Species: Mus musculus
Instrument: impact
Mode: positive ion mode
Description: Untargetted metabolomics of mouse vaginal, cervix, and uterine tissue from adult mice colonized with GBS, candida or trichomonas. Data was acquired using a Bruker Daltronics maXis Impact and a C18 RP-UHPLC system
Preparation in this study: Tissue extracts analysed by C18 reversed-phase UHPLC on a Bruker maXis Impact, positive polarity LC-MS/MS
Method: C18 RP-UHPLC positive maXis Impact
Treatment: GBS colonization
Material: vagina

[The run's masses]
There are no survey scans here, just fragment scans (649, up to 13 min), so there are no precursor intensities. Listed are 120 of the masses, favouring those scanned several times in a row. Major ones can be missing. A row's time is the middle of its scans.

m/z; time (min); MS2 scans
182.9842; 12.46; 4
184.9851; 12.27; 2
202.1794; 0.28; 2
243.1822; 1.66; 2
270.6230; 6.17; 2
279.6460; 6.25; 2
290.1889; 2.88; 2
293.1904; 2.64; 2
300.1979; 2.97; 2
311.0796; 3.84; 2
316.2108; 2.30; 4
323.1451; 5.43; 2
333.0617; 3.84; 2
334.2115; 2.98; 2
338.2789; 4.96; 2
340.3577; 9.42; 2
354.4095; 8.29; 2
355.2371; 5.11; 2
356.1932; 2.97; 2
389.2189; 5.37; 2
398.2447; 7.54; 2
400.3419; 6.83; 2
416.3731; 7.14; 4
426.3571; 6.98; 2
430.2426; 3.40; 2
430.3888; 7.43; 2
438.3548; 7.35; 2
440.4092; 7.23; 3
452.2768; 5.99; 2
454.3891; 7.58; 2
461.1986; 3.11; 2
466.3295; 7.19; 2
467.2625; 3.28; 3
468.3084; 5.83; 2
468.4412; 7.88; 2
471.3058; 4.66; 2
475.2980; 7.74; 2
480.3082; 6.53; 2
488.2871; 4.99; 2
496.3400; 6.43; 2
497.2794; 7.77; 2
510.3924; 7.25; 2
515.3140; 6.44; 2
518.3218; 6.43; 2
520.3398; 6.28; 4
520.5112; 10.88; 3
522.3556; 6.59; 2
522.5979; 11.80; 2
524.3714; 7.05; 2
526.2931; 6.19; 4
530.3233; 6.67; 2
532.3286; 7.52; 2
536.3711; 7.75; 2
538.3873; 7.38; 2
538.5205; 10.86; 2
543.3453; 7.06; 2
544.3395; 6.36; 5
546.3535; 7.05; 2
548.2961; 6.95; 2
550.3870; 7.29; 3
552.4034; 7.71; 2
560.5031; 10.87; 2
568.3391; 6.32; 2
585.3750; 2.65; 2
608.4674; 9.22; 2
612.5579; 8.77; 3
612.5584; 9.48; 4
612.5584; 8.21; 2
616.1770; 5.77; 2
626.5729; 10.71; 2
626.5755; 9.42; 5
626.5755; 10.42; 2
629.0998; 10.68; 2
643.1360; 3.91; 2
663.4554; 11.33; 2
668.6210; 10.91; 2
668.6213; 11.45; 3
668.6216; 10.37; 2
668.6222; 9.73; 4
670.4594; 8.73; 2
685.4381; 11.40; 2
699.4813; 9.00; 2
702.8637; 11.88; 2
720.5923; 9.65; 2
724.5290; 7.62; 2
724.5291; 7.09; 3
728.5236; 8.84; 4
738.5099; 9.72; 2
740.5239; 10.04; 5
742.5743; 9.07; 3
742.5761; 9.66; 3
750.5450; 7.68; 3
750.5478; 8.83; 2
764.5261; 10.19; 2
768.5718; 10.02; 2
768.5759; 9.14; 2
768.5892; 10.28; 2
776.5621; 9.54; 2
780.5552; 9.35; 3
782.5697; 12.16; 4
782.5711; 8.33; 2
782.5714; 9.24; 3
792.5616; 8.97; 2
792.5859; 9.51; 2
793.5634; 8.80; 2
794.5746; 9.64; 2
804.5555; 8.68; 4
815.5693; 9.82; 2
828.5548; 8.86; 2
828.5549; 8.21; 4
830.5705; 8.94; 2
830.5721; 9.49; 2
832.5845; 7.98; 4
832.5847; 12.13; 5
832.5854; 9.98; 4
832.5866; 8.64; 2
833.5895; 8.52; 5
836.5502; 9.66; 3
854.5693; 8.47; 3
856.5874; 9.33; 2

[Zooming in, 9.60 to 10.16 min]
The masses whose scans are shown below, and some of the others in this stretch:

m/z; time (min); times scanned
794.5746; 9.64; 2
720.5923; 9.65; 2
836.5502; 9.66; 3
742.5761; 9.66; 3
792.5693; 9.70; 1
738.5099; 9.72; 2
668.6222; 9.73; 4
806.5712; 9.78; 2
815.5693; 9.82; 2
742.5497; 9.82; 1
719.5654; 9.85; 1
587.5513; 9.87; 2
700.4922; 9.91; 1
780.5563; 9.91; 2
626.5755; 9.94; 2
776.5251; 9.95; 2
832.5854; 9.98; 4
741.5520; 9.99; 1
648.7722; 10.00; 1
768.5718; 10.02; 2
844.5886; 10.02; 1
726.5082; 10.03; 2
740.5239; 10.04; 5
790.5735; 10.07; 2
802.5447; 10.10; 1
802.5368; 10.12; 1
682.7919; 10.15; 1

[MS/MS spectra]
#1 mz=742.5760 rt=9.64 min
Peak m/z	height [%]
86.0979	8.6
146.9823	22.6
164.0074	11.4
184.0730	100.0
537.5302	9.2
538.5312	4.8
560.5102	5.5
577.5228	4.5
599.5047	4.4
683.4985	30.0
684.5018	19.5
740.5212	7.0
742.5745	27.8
Ion C42H81NO7P+, likely [M+H]+ of C42H80NO7P; structure open. Confidence 0.81. Likely class: Glycerophospholipids. This scan alone may not settle the call.
Annotated peaks:
599.5047 C39H67O4+
683.4985 C39H72O7P+ loss of C3H9N
742.5745 C42H81NO7P+ precursor

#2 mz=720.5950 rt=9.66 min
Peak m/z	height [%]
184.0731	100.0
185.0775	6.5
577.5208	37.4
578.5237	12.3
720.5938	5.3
Probably PC O-32:0, C40H82NO7P, as [M+H]+. Confidence 0.82.
Annotated peaks:
577.5208 C37H69O4+
720.5938 C40H83NO7P+ precursor

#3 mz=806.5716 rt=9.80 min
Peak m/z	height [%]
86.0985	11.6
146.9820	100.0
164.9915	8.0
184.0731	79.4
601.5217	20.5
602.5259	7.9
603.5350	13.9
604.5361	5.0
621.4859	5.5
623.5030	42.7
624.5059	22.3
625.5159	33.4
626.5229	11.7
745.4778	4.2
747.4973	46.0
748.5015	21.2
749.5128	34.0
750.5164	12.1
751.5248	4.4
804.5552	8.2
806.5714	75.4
The ion is C46H81NO8P+. Confidence 0.95. Likely class: Glycerophospholipids.
Annotated peaks:
601.5217 C39H69O4+
603.5350 C39H71O4+
625.5159 C34H74O7P+
747.4973 C43H72O8P+ loss of C3H9N
749.5128 C43H74O8P+ loss of C3H7N
751.5248 C43H76O8P+ loss of C3H5N
806.5714 C46H81NO8P+ precursor

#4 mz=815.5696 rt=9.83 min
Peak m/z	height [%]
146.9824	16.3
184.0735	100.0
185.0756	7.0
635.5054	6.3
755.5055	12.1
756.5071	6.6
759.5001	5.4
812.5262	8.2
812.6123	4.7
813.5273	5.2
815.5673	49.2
Tentative composition C47H80N2O7P+. Another ion of the same compound would help confirm this. Confidence 0.67.
Annotated peaks:
755.5055 C45H72O7P+ loss of C2H8N2
815.5673 C47H80N2O7P+ precursor

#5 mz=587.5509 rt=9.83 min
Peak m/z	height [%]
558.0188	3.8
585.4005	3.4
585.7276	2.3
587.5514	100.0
Tentative composition C36H72N2NaO2+. Another ion of the same compound would help confirm this.

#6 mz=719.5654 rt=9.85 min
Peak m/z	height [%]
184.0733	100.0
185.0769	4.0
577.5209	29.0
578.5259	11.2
Ion C39H80N2O7P+, likely [M+H]+ of C39H79N2O7P; structure open. Confidence 0.87.

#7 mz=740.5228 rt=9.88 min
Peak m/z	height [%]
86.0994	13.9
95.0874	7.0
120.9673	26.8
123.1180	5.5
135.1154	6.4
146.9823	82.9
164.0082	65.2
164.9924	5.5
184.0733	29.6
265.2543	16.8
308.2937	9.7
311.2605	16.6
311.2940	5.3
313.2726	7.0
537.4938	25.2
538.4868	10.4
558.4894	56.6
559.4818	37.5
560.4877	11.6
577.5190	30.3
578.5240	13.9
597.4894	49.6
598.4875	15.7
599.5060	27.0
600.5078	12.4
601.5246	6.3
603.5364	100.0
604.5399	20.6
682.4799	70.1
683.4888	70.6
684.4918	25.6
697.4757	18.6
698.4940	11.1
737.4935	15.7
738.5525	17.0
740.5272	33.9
Tentative composition C41H75NO8P+. Confidence 0.80.
Annotated peaks:
308.2937 C20H38NO+
311.2605 C22H33N+•
311.2940 C20H39O2+
313.2726 C19H37O3+
558.4894 C36H64NO3+
577.5190 C37H69O4+
597.4894 C39H65O4+
599.5060 C39H67O4+
603.5364 C39H71O4+
682.4799 C38H69NO7P+ loss of C3H6O
683.4888 C38H70NO7P+•
740.5272 C41H75NO8P+ precursor

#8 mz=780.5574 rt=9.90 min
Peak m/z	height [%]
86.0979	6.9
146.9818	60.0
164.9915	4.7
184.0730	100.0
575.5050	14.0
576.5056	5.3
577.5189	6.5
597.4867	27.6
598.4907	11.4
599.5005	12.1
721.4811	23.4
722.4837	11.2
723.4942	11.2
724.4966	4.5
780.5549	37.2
Probably PC 36:5, C44H78NO8P, as [M+H]+. This scan alone may not settle the call. Confidence 0.71.
Annotated peaks:
575.5050 C37H67O4+
577.5189 C37H69O4+
721.4811 C41H70O8P+ loss of C3H9N
723.4942 C41H72O8P+ loss of C3H7N
780.5549 C44H79NO8P+ precursor

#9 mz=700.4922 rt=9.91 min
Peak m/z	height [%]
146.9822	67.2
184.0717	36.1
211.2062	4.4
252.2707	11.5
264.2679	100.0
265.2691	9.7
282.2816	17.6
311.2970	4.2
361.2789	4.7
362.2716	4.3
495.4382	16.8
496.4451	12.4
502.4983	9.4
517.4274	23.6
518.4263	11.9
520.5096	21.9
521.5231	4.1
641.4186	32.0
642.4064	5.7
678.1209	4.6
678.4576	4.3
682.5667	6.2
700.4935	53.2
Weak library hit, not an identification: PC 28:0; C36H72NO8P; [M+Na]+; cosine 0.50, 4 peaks. No formula scored well. Precursor loses C3H9N to 641.4186.

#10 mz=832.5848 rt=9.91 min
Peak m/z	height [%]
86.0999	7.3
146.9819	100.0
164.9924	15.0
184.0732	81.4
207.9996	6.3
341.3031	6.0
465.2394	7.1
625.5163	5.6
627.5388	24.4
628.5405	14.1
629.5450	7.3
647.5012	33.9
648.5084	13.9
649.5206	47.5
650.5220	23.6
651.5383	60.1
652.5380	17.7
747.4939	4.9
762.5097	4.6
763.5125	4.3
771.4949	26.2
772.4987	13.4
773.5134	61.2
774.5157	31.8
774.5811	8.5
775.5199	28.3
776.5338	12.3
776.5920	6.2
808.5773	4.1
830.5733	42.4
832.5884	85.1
Tentative composition C48H83NO8P+. This scan alone may not settle the call. Confidence 0.89.
Annotated peaks:
207.9996 C5H7NO6P+
465.2394 C25H38O6P+
628.5405 C37H75NO4P+
747.4939 C43H72O8P+ loss of C5H11N
762.5097 C43H73NO8P+ loss of C5H10
773.5134 C45H74O8P+ loss of C3H9N
774.5811 C46H81NO6P+ loss of C2H2O2
776.5338 C45H77O8P+•
776.5920 C46H83NO6P+ loss of C2O2
832.5884 C48H83NO8P+ precursor

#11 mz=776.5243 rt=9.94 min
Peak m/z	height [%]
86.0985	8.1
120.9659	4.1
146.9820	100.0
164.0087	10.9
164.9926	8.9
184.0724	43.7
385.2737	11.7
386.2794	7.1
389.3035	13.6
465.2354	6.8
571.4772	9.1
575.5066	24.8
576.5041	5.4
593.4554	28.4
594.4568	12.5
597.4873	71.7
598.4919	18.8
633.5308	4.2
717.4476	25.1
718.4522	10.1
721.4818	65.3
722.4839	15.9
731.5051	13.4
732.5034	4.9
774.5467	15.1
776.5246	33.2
Tentative composition C44H75NO8P+. Confidence 0.85.
Annotated peaks:
389.3035 C25H41O3+
717.4476 C41H66O8P+ loss of C3H9N
721.4818 C41H70O8P+ loss of C3H5N
731.5051 C43H72O7P+ loss of CH3NO
776.5246 C44H75NO8P+ precursor

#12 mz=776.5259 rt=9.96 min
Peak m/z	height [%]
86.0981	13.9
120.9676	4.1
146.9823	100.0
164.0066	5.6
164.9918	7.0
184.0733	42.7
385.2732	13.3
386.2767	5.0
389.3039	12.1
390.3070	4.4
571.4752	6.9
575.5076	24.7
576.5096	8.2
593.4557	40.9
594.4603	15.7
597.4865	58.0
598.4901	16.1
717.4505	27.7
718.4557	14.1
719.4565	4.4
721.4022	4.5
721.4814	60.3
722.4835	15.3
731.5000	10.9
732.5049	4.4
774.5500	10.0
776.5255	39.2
Tentative composition C44H75NO8P+. Confidence 0.85.
Annotated peaks:
120.9676 C2H2O4P+
389.3039 C25H41O3+
575.5076 C40H65NO+•
717.4505 C41H66O8P+ loss of C3H9N
718.4557 C41H67O8P+•
721.4814 C41H70O8P+ loss of C3H5N
731.5000 C43H72O7P+ loss of CH3NO
776.5255 C44H75NO8P+ precursor

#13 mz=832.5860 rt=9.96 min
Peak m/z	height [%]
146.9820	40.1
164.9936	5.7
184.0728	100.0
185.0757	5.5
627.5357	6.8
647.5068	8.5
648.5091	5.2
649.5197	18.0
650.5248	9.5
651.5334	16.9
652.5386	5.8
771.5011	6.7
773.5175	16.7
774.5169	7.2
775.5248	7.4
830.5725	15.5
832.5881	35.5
Tentative composition C46H84NNaO8P+. Confidence 0.61. Likely class: Glycerophospholipids.
Annotated peaks:
146.9820 C2H5NaO4P+
647.5068 C43H67O4+
775.5248 C43H77NaO8P+ loss of C3H7N
832.5881 C46H84NNaO8P+ precursor

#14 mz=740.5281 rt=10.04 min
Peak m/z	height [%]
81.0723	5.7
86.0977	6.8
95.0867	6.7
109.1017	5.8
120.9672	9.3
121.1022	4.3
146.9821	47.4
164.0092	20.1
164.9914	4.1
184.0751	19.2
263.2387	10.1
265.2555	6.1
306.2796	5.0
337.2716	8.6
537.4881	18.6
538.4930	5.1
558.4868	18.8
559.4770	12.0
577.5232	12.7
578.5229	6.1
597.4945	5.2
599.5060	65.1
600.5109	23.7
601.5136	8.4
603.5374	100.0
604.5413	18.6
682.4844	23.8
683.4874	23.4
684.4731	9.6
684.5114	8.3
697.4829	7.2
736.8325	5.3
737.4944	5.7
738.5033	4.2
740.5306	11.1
Tentative composition C41H75NO8P+. Confidence 0.80.
Annotated peaks:
109.1017 C8H13+
121.1022 C9H13+
306.2796 C20H36NO+
537.4881 C34H65O4+
558.4868 C36H64NO3+
559.4770 C39H61NO+•
577.5232 C40H67NO+•
599.5060 C39H67O4+
603.5374 C39H71O4+
682.4844 C38H69NO7P+ loss of C3H6O
683.4874 C38H70NO7P+•
697.4829 C39H70O8P+ loss of C2H5N
740.5306 C41H75NO8P+ precursor

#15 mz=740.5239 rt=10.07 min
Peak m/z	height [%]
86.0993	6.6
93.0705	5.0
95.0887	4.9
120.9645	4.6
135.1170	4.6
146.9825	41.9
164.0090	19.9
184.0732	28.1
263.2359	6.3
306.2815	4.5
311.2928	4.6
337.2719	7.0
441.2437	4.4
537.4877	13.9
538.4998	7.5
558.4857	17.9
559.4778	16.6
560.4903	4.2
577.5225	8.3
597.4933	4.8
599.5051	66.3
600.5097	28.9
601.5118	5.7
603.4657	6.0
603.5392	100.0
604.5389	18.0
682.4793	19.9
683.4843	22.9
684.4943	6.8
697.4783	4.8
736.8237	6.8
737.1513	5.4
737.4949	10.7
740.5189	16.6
The ion is C41H75NO8P+.

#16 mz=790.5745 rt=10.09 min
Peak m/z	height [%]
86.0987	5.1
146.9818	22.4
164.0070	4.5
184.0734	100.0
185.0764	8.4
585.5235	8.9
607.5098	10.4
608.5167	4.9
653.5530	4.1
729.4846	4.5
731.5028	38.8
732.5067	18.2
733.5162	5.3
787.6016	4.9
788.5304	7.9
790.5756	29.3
Tentative composition C44H82NNaO7P+. Confidence 0.74. Likely class: Glycerophospholipids.
Annotated peaks:
146.9818 C2H5NaO4P+
653.5530 C43H73O4+
731.5028 C41H73NaO7P+ loss of C3H9N
733.5162 C41H75NaO7P+ loss of C3H7N
790.5756 C44H82NNaO7P+ precursor

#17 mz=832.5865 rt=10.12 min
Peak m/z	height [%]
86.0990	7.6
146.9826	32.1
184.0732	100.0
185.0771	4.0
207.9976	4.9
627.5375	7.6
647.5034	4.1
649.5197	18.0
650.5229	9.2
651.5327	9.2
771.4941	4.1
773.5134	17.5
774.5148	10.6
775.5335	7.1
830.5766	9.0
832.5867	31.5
Tentative composition C46H84NNaO8P+. Confidence 0.61. Likely class: Glycerophospholipids.
Annotated peaks:
146.9826 C2H5NaO4P+
207.9976 C3H8NNaO6P+
650.5229 C37H74NNaO4P+
773.5134 C43H75NaO8P+ loss of C3H9N
774.5148 C43H76NaO8P+•
832.5867 C46H84NNaO8P+ precursor

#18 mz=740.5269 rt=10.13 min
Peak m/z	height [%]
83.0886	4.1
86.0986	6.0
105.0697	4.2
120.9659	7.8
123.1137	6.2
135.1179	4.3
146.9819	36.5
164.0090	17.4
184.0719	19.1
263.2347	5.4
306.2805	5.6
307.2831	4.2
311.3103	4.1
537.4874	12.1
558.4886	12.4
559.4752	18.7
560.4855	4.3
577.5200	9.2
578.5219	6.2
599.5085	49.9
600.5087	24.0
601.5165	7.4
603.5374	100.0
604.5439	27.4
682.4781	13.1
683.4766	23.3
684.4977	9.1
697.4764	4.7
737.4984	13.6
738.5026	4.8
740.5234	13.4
Tentative composition C41H75NO8P+. This scan alone may not settle the call.

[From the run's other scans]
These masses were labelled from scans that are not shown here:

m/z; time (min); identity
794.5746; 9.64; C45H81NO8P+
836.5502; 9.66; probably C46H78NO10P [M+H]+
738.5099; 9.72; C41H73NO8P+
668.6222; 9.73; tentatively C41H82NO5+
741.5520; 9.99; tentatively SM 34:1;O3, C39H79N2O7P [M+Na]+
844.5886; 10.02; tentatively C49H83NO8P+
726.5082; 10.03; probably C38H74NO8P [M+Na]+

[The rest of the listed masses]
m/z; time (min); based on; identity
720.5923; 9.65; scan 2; likely PC O-32:0, C40H82NO7P [M+H]+
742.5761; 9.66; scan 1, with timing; probably C42H80NO7P [M+H]+, though it may just be [M+Na]+ of the molecule that gives 720.5923 (likely PC O-32:0)
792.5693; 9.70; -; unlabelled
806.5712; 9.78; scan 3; C46H81NO8P+
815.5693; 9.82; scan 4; tentatively C47H80N2O7P+
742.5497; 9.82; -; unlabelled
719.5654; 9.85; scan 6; probably C39H79N2O7P [M+H]+
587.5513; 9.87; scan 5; tentatively C36H72N2NaO2+
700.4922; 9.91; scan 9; unlabelled
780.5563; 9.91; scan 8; likely PC 36:5, C44H78NO8P [M+H]+
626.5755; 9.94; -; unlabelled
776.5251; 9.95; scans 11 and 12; tentatively C44H75NO8P+
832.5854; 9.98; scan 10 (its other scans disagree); tentatively C48H83NO8P+
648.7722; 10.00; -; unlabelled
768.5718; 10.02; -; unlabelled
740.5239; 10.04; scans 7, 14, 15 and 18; tentatively C41H75NO8P+
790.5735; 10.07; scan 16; tentatively C44H82NNaO7P+
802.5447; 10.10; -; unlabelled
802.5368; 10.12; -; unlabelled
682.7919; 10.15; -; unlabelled